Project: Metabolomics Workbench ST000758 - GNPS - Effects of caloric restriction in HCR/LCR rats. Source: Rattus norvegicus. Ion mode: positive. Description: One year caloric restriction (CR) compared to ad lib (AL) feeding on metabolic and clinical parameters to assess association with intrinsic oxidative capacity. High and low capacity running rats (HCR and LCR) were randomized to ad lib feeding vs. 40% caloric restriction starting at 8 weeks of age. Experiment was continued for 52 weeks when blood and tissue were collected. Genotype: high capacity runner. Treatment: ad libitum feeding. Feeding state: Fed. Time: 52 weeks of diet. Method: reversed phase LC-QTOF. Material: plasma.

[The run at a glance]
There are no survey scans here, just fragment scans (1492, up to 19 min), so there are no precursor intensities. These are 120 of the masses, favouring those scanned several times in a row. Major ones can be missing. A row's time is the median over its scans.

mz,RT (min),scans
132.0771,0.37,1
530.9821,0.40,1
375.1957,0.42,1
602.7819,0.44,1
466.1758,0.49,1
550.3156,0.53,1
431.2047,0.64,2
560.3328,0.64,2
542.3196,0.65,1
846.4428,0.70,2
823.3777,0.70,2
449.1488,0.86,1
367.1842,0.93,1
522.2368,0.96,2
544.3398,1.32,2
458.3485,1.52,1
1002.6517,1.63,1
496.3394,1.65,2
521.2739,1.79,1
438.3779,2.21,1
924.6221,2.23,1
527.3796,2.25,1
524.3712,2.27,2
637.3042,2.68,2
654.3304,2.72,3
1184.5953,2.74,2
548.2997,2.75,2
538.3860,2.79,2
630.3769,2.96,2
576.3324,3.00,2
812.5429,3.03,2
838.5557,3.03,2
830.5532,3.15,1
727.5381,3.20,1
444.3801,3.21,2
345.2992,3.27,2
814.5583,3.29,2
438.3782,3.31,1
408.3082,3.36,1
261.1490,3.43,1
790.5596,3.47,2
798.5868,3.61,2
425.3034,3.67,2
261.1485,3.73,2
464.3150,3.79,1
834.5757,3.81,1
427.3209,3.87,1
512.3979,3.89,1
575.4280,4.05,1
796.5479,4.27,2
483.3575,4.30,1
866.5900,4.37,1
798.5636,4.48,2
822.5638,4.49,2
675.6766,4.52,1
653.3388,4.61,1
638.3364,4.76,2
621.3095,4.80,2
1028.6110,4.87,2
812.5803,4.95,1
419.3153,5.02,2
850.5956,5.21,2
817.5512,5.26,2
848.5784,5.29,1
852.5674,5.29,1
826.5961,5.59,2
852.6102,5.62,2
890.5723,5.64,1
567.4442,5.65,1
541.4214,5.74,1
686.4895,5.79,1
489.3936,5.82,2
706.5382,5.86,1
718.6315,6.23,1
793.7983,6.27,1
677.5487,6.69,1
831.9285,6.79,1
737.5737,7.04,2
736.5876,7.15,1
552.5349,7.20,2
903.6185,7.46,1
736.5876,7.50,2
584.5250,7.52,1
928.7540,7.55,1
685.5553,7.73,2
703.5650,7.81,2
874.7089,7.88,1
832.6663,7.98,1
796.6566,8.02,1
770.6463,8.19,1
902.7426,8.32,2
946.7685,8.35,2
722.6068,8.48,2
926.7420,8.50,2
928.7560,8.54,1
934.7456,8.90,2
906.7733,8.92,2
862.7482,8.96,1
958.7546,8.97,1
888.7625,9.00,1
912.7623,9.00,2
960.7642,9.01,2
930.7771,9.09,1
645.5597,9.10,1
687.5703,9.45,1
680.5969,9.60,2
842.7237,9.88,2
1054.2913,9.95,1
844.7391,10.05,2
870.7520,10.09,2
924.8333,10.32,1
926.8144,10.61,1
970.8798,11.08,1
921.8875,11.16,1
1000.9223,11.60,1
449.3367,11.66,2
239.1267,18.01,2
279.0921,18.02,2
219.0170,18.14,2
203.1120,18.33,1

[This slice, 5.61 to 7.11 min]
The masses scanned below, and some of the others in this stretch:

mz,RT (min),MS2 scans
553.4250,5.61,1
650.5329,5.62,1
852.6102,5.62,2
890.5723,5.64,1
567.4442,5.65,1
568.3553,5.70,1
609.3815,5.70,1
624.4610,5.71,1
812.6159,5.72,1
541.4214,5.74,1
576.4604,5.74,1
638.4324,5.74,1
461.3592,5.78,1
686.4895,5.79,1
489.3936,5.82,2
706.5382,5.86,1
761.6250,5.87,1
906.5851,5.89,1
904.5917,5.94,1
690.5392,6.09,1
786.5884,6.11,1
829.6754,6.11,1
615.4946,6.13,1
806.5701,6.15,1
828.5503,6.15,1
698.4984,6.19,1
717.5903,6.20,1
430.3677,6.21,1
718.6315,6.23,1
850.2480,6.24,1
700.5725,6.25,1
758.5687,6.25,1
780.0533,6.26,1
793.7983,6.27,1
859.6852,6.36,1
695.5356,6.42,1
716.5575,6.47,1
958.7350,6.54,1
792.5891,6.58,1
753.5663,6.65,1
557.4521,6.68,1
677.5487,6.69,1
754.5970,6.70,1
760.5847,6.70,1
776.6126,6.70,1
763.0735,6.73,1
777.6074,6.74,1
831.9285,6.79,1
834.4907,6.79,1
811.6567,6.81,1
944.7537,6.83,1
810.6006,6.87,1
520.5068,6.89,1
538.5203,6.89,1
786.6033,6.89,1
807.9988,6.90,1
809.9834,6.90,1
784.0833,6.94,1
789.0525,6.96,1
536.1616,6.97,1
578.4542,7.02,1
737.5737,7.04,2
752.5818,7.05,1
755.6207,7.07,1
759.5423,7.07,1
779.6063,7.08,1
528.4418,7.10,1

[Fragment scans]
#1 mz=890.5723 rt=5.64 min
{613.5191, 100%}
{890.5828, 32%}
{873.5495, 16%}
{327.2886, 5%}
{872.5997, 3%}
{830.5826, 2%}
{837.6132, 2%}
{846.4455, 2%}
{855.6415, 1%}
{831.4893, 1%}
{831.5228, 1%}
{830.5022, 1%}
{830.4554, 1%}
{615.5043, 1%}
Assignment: phosphatidylinositol; PI 37:4; C46H81O13P; [M+NH4]+. Only the total of carbons and double bonds is known.
Annotated peaks:
- 890.5828 = C46H85NO13P+ precursor
- 873.5495 = C46H82O13P+
- 613.5191 = C40H69O4+
- 327.2886 = C20H39O3+

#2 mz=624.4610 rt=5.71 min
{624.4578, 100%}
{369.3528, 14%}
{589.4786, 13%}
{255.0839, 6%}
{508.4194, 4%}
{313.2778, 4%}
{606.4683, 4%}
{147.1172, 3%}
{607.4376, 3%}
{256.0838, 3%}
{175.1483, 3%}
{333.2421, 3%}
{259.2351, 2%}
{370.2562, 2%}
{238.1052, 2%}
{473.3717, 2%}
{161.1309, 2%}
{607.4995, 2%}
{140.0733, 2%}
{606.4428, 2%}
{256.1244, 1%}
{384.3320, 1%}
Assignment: Losses from the precursor: NH3 to 607.4376. Small ions: 147.1172 C11H15+.

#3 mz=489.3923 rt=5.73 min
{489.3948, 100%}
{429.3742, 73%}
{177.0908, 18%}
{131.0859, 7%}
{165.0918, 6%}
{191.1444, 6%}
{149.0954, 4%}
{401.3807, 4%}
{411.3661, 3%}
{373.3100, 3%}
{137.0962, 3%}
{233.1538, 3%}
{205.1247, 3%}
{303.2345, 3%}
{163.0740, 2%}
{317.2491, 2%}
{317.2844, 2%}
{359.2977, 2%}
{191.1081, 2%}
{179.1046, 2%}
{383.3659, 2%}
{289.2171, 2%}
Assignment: Ion formula C31H53O4+; adduct and structure open. Confidence 0.98.
Annotated peaks:
- 489.3948 = C31H53O4+ precursor
- 429.3742 = C29H49O2+
- 401.3807 = C28H49O+
- 373.3100 = C25H41O2+
- 233.1538 = C15H21O2+
- 191.1444 = C13H19O+
- 177.0908 = C11H13O2+
- 165.0918 = C10H13O2+
- 149.0954 = C10H13O+
- 137.0962 = C9H13O+
- 131.0859 = C10H11+

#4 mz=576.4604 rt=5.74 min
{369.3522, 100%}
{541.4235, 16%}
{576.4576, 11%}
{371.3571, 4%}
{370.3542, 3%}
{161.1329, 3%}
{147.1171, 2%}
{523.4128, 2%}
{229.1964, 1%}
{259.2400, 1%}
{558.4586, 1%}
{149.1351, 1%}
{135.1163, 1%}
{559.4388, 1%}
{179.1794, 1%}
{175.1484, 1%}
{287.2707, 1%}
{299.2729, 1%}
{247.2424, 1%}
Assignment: Losses from the precursor: H2O + NH3 to 541.4235. Formula candidates: C35H62NO5+, score 0.79. If right, neutral C35H58O5, [M+NH4]+. Under C35H62NO5+: fragment formulas: 541.4235 C35H57O4+, 369.3522 C27H45+.

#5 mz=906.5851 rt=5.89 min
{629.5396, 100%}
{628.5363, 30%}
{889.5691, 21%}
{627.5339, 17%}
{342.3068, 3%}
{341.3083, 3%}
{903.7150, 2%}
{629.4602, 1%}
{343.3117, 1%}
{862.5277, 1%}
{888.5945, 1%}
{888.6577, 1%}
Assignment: Ion formula probably C47H87NO13P+. The selected precursor is its M+2 isotope peak. Confidence 0.57.

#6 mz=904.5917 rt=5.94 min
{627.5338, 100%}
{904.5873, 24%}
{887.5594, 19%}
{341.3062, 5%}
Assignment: Ion C47H87NO13P+, likely [M+NH4]+ of C47H83O13P; structure open. Confidence 0.99. Likely class: Glycerophospholipids.
Annotated peaks:
- 904.5873 = C47H87NO13P+ precursor
- 627.5338 = C41H71O4+
- 341.3062 = C21H41O3+

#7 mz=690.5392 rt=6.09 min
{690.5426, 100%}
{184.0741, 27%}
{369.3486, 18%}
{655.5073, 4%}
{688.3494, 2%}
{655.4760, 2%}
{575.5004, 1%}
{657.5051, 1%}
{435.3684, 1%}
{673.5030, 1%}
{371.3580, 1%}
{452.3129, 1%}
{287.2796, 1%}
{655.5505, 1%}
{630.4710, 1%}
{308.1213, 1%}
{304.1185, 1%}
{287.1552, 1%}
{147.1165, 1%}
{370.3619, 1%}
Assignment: Level 3: PC O-30:1 | C38H76NO7P | [M+H]+. Only the total of carbons and double bonds is known.
Annotated peaks:
- 690.5426 = C38H77NO7P+ precursor
- 655.5073 = C38H72O6P+
- 575.5004 = C37H67O4+
- 184.0741 = C5H15NO4P+

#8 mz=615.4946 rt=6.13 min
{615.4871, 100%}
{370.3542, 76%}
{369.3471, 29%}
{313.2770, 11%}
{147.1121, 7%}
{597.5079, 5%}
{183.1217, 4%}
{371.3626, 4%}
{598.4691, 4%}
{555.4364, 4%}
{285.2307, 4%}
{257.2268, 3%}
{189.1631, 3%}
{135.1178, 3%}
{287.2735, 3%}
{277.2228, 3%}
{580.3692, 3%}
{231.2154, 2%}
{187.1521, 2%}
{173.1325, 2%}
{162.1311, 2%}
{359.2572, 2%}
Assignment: Formula candidates: C34H67N2O7+, score 0.54. If right, neutral C34H63NO7, [M+NH4]+. Under C34H67N2O7+: assigned ions: 598.4691 C34H64NO7+, 555.4364 C31H59N2O6+, 371.3626 C22H47N2O2+, 369.3471 C22H45N2O2+, 257.2268 C19H29+, 147.1121 C6H15N2O2+.

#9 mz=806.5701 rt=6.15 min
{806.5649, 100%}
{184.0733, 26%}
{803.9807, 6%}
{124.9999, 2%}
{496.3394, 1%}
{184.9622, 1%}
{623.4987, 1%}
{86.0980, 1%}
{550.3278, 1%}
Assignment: [M+H]+ of PC 38:6, C46H80NO8P (rule-based lipid annotation).
Annotated peaks:
- 806.5649 = C46H81NO8P+ precursor
- 184.0733 = C5H15NO4P+
- 124.9999 = C2H6O4P+

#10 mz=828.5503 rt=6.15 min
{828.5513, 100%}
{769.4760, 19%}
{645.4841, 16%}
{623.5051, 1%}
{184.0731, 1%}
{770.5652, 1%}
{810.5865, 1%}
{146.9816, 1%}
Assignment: Elutes with scan 9, and the two masses fit one molecule, C46H80NO8P, as [M+H]+ there and [M+Na]+ here. So this ion is probably C46H80NNaO8P+.
Annotated peaks:
- 828.5513 = C46H80NNaO8P+ precursor
- 769.4760 = C43H71NaO8P+

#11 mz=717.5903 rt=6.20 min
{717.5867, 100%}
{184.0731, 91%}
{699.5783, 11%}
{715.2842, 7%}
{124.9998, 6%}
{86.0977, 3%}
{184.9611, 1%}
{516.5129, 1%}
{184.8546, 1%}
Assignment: SM 35:1;O2, C40H81N2O6P, [M+H]+; sphingomyelin by its class-specific fragments.
Annotated peaks:
- 717.5867 = C40H82N2O6P+ precursor
- 699.5783 = C40H80N2O5P+
- 184.0731 = C5H15NO4P+
- 124.9998 = C2H6O4P+

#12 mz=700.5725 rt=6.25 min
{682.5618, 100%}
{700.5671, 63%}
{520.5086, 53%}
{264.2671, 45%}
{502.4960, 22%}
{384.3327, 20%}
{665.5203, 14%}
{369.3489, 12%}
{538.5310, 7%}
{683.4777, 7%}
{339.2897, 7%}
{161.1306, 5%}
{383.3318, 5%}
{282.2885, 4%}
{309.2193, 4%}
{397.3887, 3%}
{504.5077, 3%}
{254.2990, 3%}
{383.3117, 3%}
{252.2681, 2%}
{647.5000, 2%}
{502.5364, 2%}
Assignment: Level 3: HexCer 18:1;O2/16:0 | C40H77NO8 | [M+H]+. Double-bond positions are not determined.
Annotated peaks:
- 700.5671 = C40H78NO8+ precursor
- 682.5618 = C40H76NO7+
- 520.5086 = C34H66NO2+
- 502.4960 = C34H64NO+
- 383.3318 = C27H43O+
- 339.2897 = C21H39O3+

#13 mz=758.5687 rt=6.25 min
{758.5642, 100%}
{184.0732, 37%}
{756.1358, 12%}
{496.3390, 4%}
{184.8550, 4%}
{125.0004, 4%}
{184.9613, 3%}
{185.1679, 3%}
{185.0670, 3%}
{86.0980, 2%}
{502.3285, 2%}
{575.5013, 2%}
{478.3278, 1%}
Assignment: Fragments are those of a phosphatidylcholine. Mass fits PC 34:2, C42H80NO8P, as [M+H]+.
Annotated peaks:
- 758.5642 = C42H81NO8P+ precursor
- 575.5013 = C37H67O4+
- 502.3285 = C26H49NO6P+
- 496.3390 = C24H51NO7P+
- 184.0732 = C5H15NO4P+
- 125.0004 = C2H6O4P+

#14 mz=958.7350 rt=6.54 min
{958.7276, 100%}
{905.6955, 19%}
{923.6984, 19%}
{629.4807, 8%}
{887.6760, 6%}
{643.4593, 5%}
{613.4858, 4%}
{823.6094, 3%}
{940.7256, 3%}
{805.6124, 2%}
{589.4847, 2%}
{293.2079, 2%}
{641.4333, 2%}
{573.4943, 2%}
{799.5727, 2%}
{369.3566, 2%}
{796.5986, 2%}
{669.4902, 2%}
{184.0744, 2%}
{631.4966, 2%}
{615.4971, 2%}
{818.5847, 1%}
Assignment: Losses from the precursor: H2O to 940.7256, H2O + NH3 to 923.6984.

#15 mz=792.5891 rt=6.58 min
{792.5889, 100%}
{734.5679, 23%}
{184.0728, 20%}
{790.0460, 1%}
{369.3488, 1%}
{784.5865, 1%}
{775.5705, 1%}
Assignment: Lipid: PC O-38:6 (C46H82NO7P, [M+H]+).
Annotated peaks:
- 792.5889 = C46H83NO7P+ precursor
- 184.0728 = C5H15NO4P+

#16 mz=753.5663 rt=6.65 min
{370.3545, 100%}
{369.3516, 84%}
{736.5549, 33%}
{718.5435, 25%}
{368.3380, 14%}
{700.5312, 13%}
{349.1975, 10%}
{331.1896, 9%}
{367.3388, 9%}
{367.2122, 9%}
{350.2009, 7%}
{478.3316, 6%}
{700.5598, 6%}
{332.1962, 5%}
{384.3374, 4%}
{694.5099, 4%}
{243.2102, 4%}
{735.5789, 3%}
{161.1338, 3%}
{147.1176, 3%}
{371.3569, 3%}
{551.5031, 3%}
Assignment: Ion formula probably C47H77O7+. Another ion of the same compound would help confirm this.

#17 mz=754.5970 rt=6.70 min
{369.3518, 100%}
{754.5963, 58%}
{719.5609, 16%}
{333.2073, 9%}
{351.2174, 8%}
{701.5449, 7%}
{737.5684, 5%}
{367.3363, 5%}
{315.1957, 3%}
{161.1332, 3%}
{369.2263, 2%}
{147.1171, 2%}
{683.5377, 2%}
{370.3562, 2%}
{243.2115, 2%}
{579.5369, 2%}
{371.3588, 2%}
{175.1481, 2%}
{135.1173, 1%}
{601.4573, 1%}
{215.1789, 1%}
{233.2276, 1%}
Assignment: Ion C47H80NO6+, likely [M+NH4]+ of C47H76O6; structure open. Confidence 1.00. Likely class: Steroids and steroid derivatives.
Structure candidates for C47H76O6 [M+NH4]+, most likely first:
- CCCCCC(C=CC1C2CC(OO2)C1CC=CCCCC(=O)OC1CCC2(C)C(=CCC3C2CCC2(C)C(C(C)CCCC(C)C)CCC32)C1)OO, p=9%
- CCCCCC(O)C=CC1C(=O)CC(O)C1CC(=O)CCCCC(=O)OC1CCC2(C)C(=CCC3C2CCC2(C)C(C(C)CCCC(C)C)CCC32)C1 (in silico), p=8%
- CCCCCC=CCC(C=CC1C2CC(OO2)C1CCCC(=O)OC1CCC2(C)C(=CCC3C2CCC2(C)C(C(C)CCCC(C)C)CCC32)C1)OO, p=6%
- CCCCCC=CC=CC1CC(C(CC=CCCCC(=O)OC2CCC3(C)C(=CCC4C3CCC3(C)C(C(C)CCCC(C)C)CCC43)C2)OO)OO1, p=4%
- not listed, p=73%
Annotated peaks:
- 754.5963 = C47H80NO6+ precursor
- 737.5684 = C47H77O6+
- 719.5609 = C47H75O5+
- 369.3518 = C27H45+
- 367.3363 = C27H43+
- 351.2174 = C20H31O5+
- 333.2073 = C20H29O4+

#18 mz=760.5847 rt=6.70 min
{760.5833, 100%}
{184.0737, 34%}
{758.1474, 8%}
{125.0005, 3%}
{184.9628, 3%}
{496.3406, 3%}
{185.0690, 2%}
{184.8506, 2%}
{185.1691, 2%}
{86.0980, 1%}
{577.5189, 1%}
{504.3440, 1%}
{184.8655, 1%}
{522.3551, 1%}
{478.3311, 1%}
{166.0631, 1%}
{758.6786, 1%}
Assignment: PC 34:1, C42H82NO8P, [M+H]+; phosphatidylcholine by its class-specific fragments.
Annotated peaks:
- 760.5833 = C42H83NO8P+ precursor
- 496.3406 = C24H51NO7P+
- 184.0737 = C5H15NO4P+
- 125.0005 = C2H6O4P+

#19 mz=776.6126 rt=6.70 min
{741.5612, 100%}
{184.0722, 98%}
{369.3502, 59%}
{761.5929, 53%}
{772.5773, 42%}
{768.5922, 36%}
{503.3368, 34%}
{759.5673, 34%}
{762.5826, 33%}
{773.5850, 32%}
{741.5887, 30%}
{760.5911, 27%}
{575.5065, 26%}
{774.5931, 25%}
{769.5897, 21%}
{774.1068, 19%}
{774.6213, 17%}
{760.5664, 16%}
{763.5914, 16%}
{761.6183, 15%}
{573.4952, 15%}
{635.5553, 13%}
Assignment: Level 3: PC 35:0 | C43H86NO8P | [M+H]+.
Annotated peaks:
- 760.5911 = C42H83NO8P+
- 635.5553 = C40H76O3P+
- 369.3502 = C27H45+

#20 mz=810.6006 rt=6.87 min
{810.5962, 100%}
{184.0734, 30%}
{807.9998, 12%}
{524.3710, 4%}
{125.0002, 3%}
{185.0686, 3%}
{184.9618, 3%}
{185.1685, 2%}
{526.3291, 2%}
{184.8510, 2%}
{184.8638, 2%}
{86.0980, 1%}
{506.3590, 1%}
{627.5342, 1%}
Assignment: phosphatidylcholine; PC 38:4; C46H84NO8P; [M+H]+. Sum composition; the individual chains are not resolved.
Annotated peaks:
- 810.5962 = C46H85NO8P+ precursor
- 526.3291 = C28H49NO6P+
- 524.3710 = C26H55NO7P+
- 184.0734 = C5H15NO4P+
- 125.0002 = C2H6O4P+

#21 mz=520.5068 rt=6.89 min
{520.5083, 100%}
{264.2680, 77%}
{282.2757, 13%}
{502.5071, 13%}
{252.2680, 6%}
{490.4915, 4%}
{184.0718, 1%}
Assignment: Ion formula C34H66NO2+; adduct and structure open. Confidence 1.00. Likely class: Sphingolipids.
Annotated peaks:
- 520.5083 = C34H66NO2+ precursor
- 264.2680 = C18H34N+
- 252.2680 = C17H34N+

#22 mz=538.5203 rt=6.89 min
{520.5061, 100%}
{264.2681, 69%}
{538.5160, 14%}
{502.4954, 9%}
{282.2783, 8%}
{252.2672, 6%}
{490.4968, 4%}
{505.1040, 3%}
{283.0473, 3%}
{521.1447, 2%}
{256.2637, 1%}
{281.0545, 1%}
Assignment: [M+H]+ of Cer 18:1;O2/16:0, C34H67NO3 (rule-based lipid annotation).
Annotated peaks:
- 538.5160 = C34H68NO3+ precursor
- 520.5061 = C34H66NO2+
- 282.2783 = C18H36NO+
- 264.2681 = C18H34N+

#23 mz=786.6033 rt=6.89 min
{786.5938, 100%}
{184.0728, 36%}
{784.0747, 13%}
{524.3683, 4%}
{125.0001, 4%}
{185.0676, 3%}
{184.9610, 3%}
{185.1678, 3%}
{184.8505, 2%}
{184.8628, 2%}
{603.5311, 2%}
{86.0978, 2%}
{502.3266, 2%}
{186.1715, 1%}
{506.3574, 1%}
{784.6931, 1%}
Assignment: phosphatidylcholine; PC 36:2; C44H84NO8P; [M+H]+.
Annotated peaks:
- 786.5938 = C44H85NO8P+ precursor
- 524.3683 = C26H55NO7P+
- 502.3266 = C26H49NO6P+
- 184.0728 = C5H15NO4P+
- 125.0001 = C2H6O4P+

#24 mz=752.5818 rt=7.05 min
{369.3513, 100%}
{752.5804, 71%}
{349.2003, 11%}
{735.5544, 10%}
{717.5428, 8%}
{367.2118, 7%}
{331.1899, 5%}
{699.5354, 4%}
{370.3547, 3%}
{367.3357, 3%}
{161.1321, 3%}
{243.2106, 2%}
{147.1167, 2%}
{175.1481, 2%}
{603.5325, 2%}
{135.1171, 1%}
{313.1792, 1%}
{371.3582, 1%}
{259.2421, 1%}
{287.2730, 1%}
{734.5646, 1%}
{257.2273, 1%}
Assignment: Ion C47H78NO6+, likely [M+NH4]+ of C47H74O6; structure open. Confidence 0.96.
Annotated peaks:
- 752.5804 = C47H78NO6+ precursor
- 735.5544 = C47H75O6+
- 717.5428 = C47H73O5+
- 699.5354 = C47H71O4+
- 369.3513 = C27H45+
- 367.2118 = C20H31O6+
- 349.2003 = C20H29O5+
- 331.1899 = C20H27O4+

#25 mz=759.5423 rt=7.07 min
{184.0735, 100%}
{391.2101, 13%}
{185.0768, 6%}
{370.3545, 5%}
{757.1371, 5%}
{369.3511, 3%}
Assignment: Ion C44H76N2O6P+, likely [M+H]+ of C44H75N2O6P; structure open. Confidence 0.81.
Annotated peaks:
- 184.0735 = C5H15NO4P+

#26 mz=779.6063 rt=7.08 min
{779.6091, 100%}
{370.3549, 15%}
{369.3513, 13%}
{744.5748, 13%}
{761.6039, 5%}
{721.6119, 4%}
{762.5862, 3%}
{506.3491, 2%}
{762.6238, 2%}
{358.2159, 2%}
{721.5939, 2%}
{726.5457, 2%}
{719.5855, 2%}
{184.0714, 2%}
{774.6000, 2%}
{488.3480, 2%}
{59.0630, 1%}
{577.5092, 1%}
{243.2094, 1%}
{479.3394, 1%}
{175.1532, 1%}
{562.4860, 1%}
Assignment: Losses from the precursor: H2O + NH3 to 744.5748, C2H4O2 to 719.5855.

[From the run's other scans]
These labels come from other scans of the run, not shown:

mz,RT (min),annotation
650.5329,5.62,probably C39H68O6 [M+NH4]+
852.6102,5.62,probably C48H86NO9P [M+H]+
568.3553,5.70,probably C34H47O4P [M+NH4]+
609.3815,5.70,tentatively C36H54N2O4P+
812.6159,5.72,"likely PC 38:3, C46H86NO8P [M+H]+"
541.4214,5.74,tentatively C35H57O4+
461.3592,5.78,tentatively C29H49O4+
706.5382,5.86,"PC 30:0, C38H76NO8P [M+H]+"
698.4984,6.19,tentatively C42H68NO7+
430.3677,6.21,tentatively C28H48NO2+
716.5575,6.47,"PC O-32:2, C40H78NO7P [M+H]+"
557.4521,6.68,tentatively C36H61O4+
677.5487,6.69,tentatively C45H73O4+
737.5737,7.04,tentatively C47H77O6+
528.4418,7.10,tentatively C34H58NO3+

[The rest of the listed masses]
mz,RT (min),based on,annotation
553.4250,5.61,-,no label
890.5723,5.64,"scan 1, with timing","PI 37:4, C46H81O13P [M+NH4]+, though it may just be [M+K]+ of the molecule that gives 852.6102 (C48H86NO9P)"
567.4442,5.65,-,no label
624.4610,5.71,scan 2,no label
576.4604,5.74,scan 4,no label
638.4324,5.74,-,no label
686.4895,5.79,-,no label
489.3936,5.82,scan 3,C31H53O4+
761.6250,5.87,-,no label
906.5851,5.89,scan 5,perhaps an isotope peak of C47H87NO13P+
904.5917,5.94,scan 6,probably C47H83O13P [M+NH4]+
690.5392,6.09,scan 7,"PC O-30:1, C38H76NO7P [M+H]+"
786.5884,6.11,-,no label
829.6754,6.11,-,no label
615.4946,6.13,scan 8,no label
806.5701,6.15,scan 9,"PC 38:6, C46H80NO8P [M+H]+"
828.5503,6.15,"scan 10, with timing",probably [M+Na]+ of the molecule that gives 806.5701 (PC 38:6)
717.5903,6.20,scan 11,"SM 35:1;O2, C40H81N2O6P [M+H]+"
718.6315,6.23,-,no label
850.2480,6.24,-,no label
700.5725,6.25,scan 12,"HexCer 18:1;O2/16:0, C40H77NO8 [M+H]+"
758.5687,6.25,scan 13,"PC 34:2, C42H80NO8P [M+H]+"
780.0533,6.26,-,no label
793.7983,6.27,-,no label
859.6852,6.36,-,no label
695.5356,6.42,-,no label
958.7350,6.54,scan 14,no label
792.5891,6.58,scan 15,"PC O-38:6, C46H82NO7P [M+H]+"
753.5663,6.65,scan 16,tentatively C47H77O7+
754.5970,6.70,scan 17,probably C47H76O6 [M+NH4]+
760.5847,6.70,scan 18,"PC 34:1, C42H82NO8P [M+H]+"
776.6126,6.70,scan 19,"PC 35:0, C43H86NO8P [M+H]+"
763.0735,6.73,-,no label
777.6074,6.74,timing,probably [M+NH4]+ of the molecule that gives 760.5847 (PC 34:1)
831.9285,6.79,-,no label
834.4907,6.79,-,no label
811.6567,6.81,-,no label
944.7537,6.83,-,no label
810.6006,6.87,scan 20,"PC 38:4, C46H84NO8P [M+H]+"
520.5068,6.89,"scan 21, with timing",probably [M+H-H2O]+ of the molecule that gives 538.5203 (Cer 18:1;O2/16:0)
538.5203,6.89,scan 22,"Cer 18:1;O2/16:0, C34H67NO3 [M+H]+"
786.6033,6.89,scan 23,"PC 36:2, C44H84NO8P [M+H]+"
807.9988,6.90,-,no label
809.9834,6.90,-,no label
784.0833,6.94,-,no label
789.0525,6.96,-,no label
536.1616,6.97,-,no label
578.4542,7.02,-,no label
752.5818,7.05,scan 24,probably C47H74O6 [M+NH4]+
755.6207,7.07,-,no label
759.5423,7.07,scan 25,probably C44H75N2O6P [M+H]+
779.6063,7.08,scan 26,no label

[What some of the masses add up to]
- At 6.15 min, 2 masses probably come from one molecule, PC 38:6 (C46H80NO8P): 806.5701 [M+H]+ and 828.5503 [M+Na]+.
- At 6.70 min, 2 masses probably come from one molecule, PC 34:1 (C42H82NO8P): 760.5847 [M+H]+ and 777.6074 [M+NH4]+.
- At 6.89 min, 2 masses probably come from one molecule, Cer 18:1;O2/16:0 (C34H67NO3): 538.5203 [M+H]+ and 520.5068 [M+H-H2O]+.